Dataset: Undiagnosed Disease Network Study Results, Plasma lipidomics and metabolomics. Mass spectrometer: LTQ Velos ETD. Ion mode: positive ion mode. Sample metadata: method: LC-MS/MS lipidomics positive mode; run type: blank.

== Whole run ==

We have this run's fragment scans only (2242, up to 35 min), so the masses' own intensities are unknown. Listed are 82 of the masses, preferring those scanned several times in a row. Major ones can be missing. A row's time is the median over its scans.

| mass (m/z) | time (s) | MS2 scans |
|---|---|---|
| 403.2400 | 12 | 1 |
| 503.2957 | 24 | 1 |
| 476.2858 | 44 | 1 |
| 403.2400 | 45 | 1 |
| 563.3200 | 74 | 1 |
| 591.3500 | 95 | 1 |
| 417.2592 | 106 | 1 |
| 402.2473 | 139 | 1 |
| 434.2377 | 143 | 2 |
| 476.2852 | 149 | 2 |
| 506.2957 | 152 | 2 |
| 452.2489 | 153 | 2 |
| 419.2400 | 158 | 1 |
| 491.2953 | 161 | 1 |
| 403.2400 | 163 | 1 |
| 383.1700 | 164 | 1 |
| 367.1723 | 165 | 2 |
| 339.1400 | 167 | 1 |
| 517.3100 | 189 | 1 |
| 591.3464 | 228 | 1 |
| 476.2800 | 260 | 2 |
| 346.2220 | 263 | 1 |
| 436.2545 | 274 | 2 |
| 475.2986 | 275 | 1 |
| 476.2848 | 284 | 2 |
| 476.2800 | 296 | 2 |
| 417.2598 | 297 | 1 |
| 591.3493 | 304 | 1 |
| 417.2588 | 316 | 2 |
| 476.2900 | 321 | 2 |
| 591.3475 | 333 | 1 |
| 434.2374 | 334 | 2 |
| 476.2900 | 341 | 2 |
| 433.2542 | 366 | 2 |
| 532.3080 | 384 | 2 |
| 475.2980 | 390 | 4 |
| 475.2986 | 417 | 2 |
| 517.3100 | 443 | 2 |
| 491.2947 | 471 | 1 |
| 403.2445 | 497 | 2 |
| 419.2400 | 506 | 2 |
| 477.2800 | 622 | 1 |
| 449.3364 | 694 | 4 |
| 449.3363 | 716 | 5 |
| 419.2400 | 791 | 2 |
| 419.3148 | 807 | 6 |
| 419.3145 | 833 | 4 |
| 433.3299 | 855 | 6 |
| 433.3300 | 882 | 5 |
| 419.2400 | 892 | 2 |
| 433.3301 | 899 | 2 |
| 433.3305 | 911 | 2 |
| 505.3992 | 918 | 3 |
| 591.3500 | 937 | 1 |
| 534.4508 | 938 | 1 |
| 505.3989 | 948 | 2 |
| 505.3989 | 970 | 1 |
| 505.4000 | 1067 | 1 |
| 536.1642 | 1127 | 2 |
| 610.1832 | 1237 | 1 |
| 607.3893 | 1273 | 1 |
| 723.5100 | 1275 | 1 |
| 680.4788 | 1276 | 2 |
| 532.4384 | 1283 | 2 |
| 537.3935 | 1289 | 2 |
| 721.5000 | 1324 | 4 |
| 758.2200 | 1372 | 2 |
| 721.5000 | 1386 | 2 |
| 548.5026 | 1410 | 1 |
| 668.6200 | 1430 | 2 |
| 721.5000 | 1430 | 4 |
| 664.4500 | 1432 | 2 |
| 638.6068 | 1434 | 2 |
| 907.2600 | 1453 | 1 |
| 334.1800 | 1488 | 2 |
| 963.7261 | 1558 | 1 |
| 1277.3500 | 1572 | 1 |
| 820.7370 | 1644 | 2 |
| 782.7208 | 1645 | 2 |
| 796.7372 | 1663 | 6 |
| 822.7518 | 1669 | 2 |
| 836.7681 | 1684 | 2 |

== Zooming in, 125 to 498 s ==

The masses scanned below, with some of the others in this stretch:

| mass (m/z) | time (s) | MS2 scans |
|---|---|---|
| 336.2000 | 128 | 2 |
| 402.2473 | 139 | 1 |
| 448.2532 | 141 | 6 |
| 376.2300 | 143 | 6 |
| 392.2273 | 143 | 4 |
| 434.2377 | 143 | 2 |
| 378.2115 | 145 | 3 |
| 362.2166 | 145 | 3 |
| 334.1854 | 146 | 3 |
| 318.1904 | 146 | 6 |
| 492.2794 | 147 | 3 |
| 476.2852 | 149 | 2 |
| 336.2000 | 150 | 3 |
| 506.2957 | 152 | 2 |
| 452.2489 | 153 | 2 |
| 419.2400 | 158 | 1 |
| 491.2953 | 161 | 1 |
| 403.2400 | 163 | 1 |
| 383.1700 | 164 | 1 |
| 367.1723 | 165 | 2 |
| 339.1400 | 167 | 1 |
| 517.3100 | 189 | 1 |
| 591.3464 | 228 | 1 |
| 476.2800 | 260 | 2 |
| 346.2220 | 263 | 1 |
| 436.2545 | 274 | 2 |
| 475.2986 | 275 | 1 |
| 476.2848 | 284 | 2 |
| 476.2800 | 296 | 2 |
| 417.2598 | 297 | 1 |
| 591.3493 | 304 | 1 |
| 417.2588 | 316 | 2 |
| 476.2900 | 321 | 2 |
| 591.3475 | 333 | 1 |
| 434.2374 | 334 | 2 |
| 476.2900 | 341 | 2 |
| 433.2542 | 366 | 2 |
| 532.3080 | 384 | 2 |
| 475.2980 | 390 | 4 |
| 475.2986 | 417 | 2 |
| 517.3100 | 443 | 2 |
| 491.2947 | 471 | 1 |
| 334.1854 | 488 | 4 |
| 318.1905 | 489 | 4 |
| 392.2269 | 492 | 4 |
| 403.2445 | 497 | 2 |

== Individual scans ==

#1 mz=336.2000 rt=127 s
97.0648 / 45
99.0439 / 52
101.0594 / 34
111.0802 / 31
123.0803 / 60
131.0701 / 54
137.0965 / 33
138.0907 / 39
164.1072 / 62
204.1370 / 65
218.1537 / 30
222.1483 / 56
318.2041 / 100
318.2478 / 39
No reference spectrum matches. No confident formula. Fragments with one fitting formula: 164.1072 C10H14NO+, 138.0907 C8H12NO+, 131.0701 C6H11O3+, 123.0803 C8H11O+, 111.0802 C7H11O+, 101.0594 C5H9O2+, 99.0439 C5H7O2+, 97.0648 C6H9O+.

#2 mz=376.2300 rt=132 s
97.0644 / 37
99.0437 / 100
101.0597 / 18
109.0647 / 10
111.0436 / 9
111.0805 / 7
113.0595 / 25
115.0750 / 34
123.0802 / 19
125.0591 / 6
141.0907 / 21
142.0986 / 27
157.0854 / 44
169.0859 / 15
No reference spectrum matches. No confident formula. Fragments with one fitting formula: 169.0859 C9H13O3+, 157.0854 C8H13O3+, 141.0907 C8H13O2+, 125.0591 C7H9O2+, 123.0802 C8H11O+, 115.0750 C6H11O2+, 113.0595 C6H9O2+, 111.0805 C7H11O+, 111.0436 C6H7O2+, 109.0647 C7H9O+, 101.0597 C5H9O2+, 99.0437 C5H7O2+, 97.0644 C6H9O+.

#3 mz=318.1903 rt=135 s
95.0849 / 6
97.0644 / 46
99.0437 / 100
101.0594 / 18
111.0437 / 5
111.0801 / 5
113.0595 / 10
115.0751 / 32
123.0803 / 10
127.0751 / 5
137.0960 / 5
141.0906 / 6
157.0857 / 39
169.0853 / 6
Likely formula C15H24O6 ([M+NH4]+, ion C15H28NO6+). Estimated probability 0.88.
Peak assignments:
169.0853 C9H13O3+ (loss of C6H15NO3)
157.0857 C8H13O3+ (loss of C7H15NO3)
141.0906 C8H13O2+ (loss of C7H15NO4)
137.0960 C9H13O+ (loss of C6H15NO5)
127.0751 C7H11O2+ (loss of C8H17NO4)
123.0803 C8H11O+ (loss of C7H17NO5)
115.0751 C6H11O2+
113.0595 C6H9O2+
111.0801 C7H11O+
111.0437 C6H7O2+
101.0594 C5H9O2+
99.0437 C5H7O2+
97.0644 C6H9O+
95.0849 C7H11+
Possible structures for C15H24O6 [M+NH4]+ (probability):
CC=COC1C(C2COC(C)(C)O2)OC2OC(C)(C)OC21, p=11%
other, p=89%

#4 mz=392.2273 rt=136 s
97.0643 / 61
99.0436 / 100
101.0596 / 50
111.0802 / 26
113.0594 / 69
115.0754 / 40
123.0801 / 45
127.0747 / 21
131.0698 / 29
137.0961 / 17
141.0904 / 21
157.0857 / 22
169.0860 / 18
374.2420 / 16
Tentative composition C18H34NO8+. Estimated probability 0.64.
Peak assignments:
169.0860 C9H13O3+
157.0857 C8H13O3+
141.0904 C8H13O2+
137.0961 C9H13O+
131.0698 C6H11O3+
127.0747 C7H11O2+
123.0801 C8H11O+
115.0754 C6H11O2+
113.0594 C6H9O2+
111.0802 C7H11O+
101.0596 C5H9O2+
99.0436 C5H7O2+
97.0643 C6H9O+

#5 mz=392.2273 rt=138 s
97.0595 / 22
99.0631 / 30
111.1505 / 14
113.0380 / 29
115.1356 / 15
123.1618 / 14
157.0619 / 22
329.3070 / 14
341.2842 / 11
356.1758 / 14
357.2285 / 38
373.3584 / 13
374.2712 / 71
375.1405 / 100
Tentative composition C18H34NO8+. A better scan would help confirm this. Some main peaks are unassigned, so the spectrum may be mixed.

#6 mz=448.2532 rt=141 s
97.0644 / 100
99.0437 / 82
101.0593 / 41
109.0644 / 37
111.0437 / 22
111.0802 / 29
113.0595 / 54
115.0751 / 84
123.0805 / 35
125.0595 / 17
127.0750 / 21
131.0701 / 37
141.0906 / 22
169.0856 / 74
Tentative composition C21H38NO9+. Estimated probability 0.59.
Peak assignments:
169.0856 C9H13O3+
141.0906 C8H13O2+
131.0701 C6H11O3+
127.0750 C7H11O2+
125.0595 C7H9O2+
123.0805 C8H11O+
115.0751 C6H11O2+
113.0595 C6H9O2+
111.0802 C7H11O+
111.0437 C6H7O2+
109.0644 C7H9O+
101.0593 C5H9O2+
99.0437 C5H7O2+
97.0644 C6H9O+

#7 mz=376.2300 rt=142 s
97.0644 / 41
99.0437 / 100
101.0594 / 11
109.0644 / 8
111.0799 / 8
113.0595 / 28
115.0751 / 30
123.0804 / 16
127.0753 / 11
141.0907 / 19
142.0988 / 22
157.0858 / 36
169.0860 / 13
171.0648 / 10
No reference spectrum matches. Tentative formulas, best first: C16H35NNaO7+, score 0.70. If right, neutral C16H35NO7, [M+Na]+. Assuming C16H35NNaO7+: fragment formulas: 171.0648 C8H11O4+, 169.0860 C9H13O3+, 157.0858 C8H13O3+, 141.0907 C8H13O2+, 127.0753 C7H11O2+, 123.0804 C8H11O+, 115.0751 C6H11O2+, 113.0595 C6H9O2+, 111.0799 C7H11O+, 109.0644 C7H9O+, 101.0594 C5H9O2+, 99.0437 C5H7O2+, 97.0644 C6H9O+.

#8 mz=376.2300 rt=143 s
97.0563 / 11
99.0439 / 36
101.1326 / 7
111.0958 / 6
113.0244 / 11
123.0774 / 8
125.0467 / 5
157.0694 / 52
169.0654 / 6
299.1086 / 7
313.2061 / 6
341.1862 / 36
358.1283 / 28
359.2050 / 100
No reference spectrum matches. No confident formula. Fragments with one fitting formula: 101.1326 C7H17+, 99.0439 C5H7O2+.

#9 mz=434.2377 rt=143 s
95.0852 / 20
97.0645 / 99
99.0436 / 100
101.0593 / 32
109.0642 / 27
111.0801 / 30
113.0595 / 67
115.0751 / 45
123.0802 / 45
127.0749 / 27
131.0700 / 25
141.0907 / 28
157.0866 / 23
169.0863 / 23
Tentative composition C20H36NO9+. Estimated probability 0.71.
Peak assignments:
169.0863 C9H13O3+
157.0866 C8H13O3+
141.0907 C8H13O2+
131.0700 C6H11O3+
127.0749 C7H11O2+
123.0802 C8H11O+
115.0751 C6H11O2+
113.0595 C6H9O2+
111.0801 C7H11O+
109.0642 C7H9O+
101.0593 C5H9O2+
99.0436 C5H7O2+
97.0645 C6H9O+
95.0852 C7H11+

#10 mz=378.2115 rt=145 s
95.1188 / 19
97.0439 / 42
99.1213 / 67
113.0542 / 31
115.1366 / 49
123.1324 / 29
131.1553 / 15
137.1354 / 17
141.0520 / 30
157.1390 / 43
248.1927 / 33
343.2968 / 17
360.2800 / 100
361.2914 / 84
Tentative composition C17H32NO8+. This ion alone may not settle the call. Some main peaks are unassigned, so the spectrum may be mixed.

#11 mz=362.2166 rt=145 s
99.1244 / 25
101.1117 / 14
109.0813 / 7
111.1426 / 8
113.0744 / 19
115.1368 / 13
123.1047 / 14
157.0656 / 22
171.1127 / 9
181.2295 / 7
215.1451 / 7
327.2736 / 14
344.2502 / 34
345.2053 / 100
The ion is C17H32NO7+. A better scan would help confirm this. Some main peaks are unassigned, so the spectrum may be mixed.

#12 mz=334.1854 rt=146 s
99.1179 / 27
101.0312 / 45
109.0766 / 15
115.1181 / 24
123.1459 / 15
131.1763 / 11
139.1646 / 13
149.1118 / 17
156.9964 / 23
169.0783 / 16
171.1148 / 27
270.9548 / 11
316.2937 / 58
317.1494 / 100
The ion is C15H28NO7+. A better scan would help confirm this. Some main peaks are unassigned, so the spectrum may be mixed.

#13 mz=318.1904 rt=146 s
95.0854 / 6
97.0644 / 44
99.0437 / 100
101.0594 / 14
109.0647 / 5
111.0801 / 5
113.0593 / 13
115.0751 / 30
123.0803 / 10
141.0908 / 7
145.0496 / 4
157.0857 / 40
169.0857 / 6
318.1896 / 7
Likely formula C15H24O6 ([M+NH4]+, ion C15H28NO6+). Estimated probability 0.88.
Peak assignments:
318.1896 C15H28NO6+ (precursor)
169.0857 C9H13O3+ (loss of C6H15NO3)
157.0857 C8H13O3+ (loss of C7H15NO3)
145.0496 C6H9O4+ (loss of C9H19NO2)
141.0908 C8H13O2+ (loss of C7H15NO4)
123.0803 C8H11O+ (loss of C7H17NO5)
115.0751 C6H11O2+
113.0593 C6H9O2+
111.0801 C7H11O+
109.0647 C7H9O+
101.0594 C5H9O2+
99.0437 C5H7O2+
97.0644 C6H9O+
95.0854 C7H11+
Possible structures for C15H24O6 [M+NH4]+ (probability):
CC=COC1C(C2COC(C)(C)O2)OC2OC(C)(C)OC21, p=11%
other, p=89%

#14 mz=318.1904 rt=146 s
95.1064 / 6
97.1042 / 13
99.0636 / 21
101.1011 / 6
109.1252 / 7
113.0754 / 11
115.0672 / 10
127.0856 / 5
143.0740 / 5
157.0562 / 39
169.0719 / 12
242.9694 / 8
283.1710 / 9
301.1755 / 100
The ion is C15H28NO6+. A better scan would help confirm this. Some main peaks are unassigned, so the spectrum may be mixed.

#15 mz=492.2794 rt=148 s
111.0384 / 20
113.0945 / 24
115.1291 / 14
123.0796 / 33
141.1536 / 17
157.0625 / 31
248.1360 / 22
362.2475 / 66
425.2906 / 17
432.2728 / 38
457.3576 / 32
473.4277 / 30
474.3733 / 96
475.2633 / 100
The ion is C23H42NO10+. A better scan would help confirm this.

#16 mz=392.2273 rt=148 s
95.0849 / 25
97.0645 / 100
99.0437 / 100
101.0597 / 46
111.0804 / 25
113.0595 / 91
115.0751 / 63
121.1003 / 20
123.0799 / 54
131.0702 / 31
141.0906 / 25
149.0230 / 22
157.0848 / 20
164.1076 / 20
Tentative composition C18H34NO8+. Estimated probability 0.64.
Peak assignments:
164.1076 C10H14NO+
157.0848 C8H13O3+
149.0230 C8H5O3+
141.0906 C8H13O2+
131.0702 C6H11O3+
123.0799 C8H11O+
121.1003 C9H13+
115.0751 C6H11O2+
113.0595 C6H9O2+
111.0804 C7H11O+
101.0597 C5H9O2+
99.0437 C5H7O2+
97.0645 C6H9O+
95.0849 C7H11+

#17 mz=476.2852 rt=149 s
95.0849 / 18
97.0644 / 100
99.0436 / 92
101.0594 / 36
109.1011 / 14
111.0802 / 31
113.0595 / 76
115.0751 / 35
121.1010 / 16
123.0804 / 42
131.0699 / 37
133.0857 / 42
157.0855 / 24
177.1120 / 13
Tentative composition C23H42NO9+. Estimated probability 0.75.
Peak assignments:
177.1120 C8H17O4+
157.0855 C8H13O3+
133.0857 C6H13O3+
131.0699 C6H11O3+
123.0804 C8H11O+
121.1010 C9H13+
115.0751 C6H11O2+
113.0595 C6H9O2+
111.0802 C7H11O+
109.1011 C8H13+
101.0594 C5H9O2+
99.0436 C5H7O2+
97.0644 C6H9O+
95.0849 C7H11+

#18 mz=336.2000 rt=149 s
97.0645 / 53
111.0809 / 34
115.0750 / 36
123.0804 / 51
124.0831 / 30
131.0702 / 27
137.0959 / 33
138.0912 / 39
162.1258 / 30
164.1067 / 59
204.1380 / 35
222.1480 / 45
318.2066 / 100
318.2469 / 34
Tentative composition C15H30NO7+. This ion alone may not settle the call. Estimated probability 0.62.
Peak assignments:
222.1480 C13H20NO2+
204.1380 C13H18NO+
164.1067 C10H14NO+
138.0912 C8H12NO+
137.0959 C9H13O+
131.0702 C6H11O3+
123.0804 C8H11O+
115.0750 C6H11O2+
111.0809 C7H11O+
97.0645 C6H9O+

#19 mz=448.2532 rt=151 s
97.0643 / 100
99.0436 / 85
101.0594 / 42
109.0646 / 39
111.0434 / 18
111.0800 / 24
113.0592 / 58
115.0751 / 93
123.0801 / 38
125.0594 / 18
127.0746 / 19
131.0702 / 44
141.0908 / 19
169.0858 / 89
Tentative composition C21H38NO9+. Estimated probability 0.59.
Peak assignments:
169.0858 C9H13O3+
141.0908 C8H13O2+
131.0702 C6H11O3+
127.0746 C7H11O2+
125.0594 C7H9O2+
123.0801 C8H11O+
115.0751 C6H11O2+
113.0592 C6H9O2+
111.0800 C7H11O+
111.0434 C6H7O2+
109.0646 C7H9O+
101.0594 C5H9O2+
99.0436 C5H7O2+
97.0643 C6H9O+

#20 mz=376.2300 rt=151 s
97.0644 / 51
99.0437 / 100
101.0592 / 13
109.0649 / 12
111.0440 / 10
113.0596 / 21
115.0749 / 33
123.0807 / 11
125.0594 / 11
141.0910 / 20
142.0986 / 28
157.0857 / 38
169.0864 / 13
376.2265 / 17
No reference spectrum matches. Tentative formulas, best first: C16H35NNaO7+, score 0.67. If right, neutral C16H35NO7, [M+Na]+. Assuming C16H35NNaO7+: fragments: 169.0864 C9H13O3+, 157.0857 C8H13O3+, 141.0910 C8H13O2+, 125.0594 C7H9O2+, 123.0807 C8H11O+, 115.0749 C6H11O2+, 113.0596 C6H9O2+, 111.0440 C6H7O2+, 109.0649 C7H9O+, 101.0592 C5H9O2+, 99.0437 C5H7O2+, 97.0644 C6H9O+.

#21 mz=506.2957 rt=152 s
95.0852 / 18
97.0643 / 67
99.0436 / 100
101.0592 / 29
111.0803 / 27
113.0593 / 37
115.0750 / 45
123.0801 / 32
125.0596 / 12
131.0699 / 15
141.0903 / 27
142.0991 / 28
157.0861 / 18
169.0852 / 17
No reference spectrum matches. Tentative formulas, best first: C24H44NO10+, score 0.65. If right, neutral C24H40O10, [M+NH4]+. Assuming C24H44NO10+: fragments: 169.0852 C9H13O3+, 157.0861 C8H13O3+, 141.0903 C8H13O2+, 131.0699 C6H11O3+, 125.0596 C7H9O2+, 123.0801 C8H11O+, 115.0750 C6H11O2+, 113.0593 C6H9O2+, 111.0803 C7H11O+, 101.0592 C5H9O2+, 99.0436 C5H7O2+, 97.0643 C6H9O+, 95.0852 C7H11+.

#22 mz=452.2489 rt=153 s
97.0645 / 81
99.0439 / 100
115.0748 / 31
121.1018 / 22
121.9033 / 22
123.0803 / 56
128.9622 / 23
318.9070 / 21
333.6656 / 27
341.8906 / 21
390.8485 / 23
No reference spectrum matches. Tentative formulas, best first: C20H38NO10+, score 0.39. Fragments with one fitting formula: 123.0803 C8H11O+, 115.0748 C6H11O2+, 99.0439 C5H7O2+, 97.0645 C6H9O+.

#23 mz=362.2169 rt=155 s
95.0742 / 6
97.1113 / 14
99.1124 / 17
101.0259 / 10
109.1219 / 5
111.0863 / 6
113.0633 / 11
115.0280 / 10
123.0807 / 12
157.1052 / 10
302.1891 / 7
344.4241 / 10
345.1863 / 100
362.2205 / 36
The ion is C17H32NO7+. A better scan would help confirm this.

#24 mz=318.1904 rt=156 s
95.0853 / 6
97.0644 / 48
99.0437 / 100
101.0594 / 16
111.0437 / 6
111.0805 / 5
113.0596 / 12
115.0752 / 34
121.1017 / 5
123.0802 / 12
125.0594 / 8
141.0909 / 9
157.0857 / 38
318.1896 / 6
Likely formula C15H24O6 ([M+NH4]+, ion C15H28NO6+). Estimated probability 0.87.
Peak assignments:
318.1896 C15H28NO6+ (precursor)
157.0857 C8H13O3+ (loss of C7H15NO3)
141.0909 C8H13O2+ (loss of C7H15NO4)
125.0594 C7H9O2+ (loss of C8H19NO4)
123.0802 C8H11O+ (loss of C7H17NO5)
121.1017 C9H13+ (loss of C6H15NO6)
115.0752 C6H11O2+
113.0596 C6H9O2+
111.0805 C7H11O+
111.0437 C6H7O2+
101.0594 C5H9O2+
99.0437 C5H7O2+
97.0644 C6H9O+
95.0853 C7H11+
Possible structures for C15H24O6 [M+NH4]+ (probability):
CC=COC1C(C2COC(C)(C)O2)OC2OC(C)(C)OC21, p=11%
other, p=89%

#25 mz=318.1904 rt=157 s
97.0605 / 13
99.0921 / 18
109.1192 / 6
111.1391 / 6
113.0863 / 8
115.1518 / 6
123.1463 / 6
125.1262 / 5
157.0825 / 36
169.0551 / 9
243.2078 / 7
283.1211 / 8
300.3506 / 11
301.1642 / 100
Likely formula C15H24O6 ([M+NH4]+, ion C15H28NO6+). A better scan would help confirm this. Estimated probability 0.87.
Peak assignments:
301.1642 C15H25O6+ (loss of NH3)

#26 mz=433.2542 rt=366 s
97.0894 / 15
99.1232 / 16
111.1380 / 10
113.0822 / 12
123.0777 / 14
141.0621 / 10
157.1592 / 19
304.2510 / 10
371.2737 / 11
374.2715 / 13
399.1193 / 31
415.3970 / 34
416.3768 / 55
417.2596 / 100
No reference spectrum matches. No confident formula. Fragments with one fitting formula: 113.0822 C4H9N4+.

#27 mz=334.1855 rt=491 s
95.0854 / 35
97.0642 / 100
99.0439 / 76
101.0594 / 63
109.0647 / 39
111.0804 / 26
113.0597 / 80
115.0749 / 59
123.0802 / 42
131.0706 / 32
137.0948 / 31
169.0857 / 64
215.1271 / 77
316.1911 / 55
Tentative composition C15H28NO7+. This spectrum alone may not be enough to confirm it. Estimated probability 0.82.
Peak assignments:
215.1271 C11H19O4+ (loss of C4H9NO3)
169.0857 C9H13O3+ (loss of C6H15NO4)
131.0706 C6H11O3+
123.0802 C8H11O+
115.0749 C6H11O2+
113.0597 C6H9O2+
111.0804 C7H11O+
109.0647 C7H9O+
101.0594 C5H9O2+
99.0439 C5H7O2+
97.0642 C6H9O+
95.0854 C7H11+

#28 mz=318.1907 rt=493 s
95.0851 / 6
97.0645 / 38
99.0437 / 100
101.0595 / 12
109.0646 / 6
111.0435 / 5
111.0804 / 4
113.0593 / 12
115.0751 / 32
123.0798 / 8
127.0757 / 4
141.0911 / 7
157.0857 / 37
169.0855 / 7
Likely formula C15H24O6 ([M+NH4]+, ion C15H28NO6+). Estimated probability 0.88.
Peak assignments:
169.0855 C9H13O3+ (loss of C6H15NO3)
157.0857 C8H13O3+ (loss of C7H15NO3)
141.0911 C8H13O2+ (loss of C7H15NO4)
127.0757 C7H11O2+ (loss of C8H17NO4)
123.0798 C8H11O+ (loss of C7H17NO5)
115.0751 C6H11O2+
113.0593 C6H9O2+
111.0804 C7H11O+
111.0435 C6H7O2+
109.0646 C7H9O+
101.0595 C5H9O2+
99.0437 C5H7O2+
97.0645 C6H9O+
95.0851 C7H11+
Possible structures for C15H24O6 [M+NH4]+ (probability):
CC=COC1C(C2COC(C)(C)O2)OC2OC(C)(C)OC21, p=11%
other, p=89%

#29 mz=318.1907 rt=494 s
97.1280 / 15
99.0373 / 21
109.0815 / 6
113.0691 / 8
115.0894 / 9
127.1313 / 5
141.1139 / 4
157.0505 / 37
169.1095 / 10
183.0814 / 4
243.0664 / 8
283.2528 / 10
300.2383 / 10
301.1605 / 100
Tentative composition C15H28NO6+. A better scan would help confirm this.

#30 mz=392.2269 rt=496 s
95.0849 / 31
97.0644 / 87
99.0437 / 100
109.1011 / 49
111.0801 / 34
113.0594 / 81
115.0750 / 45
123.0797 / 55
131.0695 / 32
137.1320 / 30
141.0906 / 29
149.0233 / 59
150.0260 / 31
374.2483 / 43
Tentative composition C18H34NO8+. A better scan would help confirm this. Estimated probability 0.71.
Peak assignments:
149.0233 C8H5O3+
141.0906 C8H13O2+
137.1320 C10H17+
131.0695 C6H11O3+
123.0797 C8H11O+
115.0750 C6H11O2+
113.0594 C6H9O2+
111.0801 C7H11O+
109.1011 C8H13+
99.0437 C5H7O2+
97.0644 C6H9O+
95.0849 C7H11+

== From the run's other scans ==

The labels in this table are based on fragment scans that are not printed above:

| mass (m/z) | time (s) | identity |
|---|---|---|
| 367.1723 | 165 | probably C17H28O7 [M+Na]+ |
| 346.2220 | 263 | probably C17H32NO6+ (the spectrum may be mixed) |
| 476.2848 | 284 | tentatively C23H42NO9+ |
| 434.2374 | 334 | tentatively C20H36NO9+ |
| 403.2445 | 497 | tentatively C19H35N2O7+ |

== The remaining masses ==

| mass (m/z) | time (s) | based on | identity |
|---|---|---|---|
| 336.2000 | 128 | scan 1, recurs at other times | unknown (perhaps background, or a peak's tail) |
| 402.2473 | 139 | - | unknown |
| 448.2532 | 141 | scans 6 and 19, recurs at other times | tentatively C21H38NO9+ (perhaps background, or a peak's tail) |
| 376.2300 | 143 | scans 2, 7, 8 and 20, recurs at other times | unknown (perhaps background, or a peak's tail) |
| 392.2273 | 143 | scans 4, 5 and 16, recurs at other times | tentatively C18H34NO8+ (perhaps background, or a peak's tail) |
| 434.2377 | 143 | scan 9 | tentatively C20H36NO9+ |
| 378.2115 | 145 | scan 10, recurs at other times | tentatively C17H32NO8+ (the spectrum may be mixed) (perhaps background, or a peak's tail) |
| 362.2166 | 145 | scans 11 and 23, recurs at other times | probably C17H32NO7+ (the spectrum may be mixed) (perhaps background, or a peak's tail) |
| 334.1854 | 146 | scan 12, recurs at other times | probably C15H28NO7+ (the spectrum may be mixed) (perhaps background, or a peak's tail) |
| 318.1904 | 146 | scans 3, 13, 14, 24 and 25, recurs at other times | probably C15H24O6 [M+NH4]+ (perhaps background, or a peak's tail) |
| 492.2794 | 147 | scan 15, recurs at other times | probably C23H42NO10+ (perhaps background, or a peak's tail) |
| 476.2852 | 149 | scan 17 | tentatively C23H42NO9+ |
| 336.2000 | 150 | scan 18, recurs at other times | tentatively C15H30NO7+ (perhaps background, or a peak's tail) |
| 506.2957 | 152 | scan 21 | unknown |
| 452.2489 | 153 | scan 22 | unknown |
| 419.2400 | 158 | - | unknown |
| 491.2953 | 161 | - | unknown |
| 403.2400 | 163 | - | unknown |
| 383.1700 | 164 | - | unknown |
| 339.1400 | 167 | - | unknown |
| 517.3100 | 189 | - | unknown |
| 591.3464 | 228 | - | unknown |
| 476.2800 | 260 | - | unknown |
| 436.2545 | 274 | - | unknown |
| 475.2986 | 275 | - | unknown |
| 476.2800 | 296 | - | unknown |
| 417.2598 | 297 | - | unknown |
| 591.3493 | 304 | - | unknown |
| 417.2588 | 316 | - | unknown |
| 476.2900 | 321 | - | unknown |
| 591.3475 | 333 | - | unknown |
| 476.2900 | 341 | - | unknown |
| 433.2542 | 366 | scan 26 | unknown |
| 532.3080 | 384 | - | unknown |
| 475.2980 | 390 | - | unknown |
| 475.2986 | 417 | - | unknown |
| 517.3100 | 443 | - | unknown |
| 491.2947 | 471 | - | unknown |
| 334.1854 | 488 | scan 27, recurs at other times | tentatively C15H28NO7+ (perhaps background, or a peak's tail) |
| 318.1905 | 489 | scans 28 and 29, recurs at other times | probably C15H24O6 [M+NH4]+ (perhaps background, or a peak's tail) |
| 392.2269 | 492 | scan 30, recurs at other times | tentatively C18H34NO8+ (perhaps background, or a peak's tail) |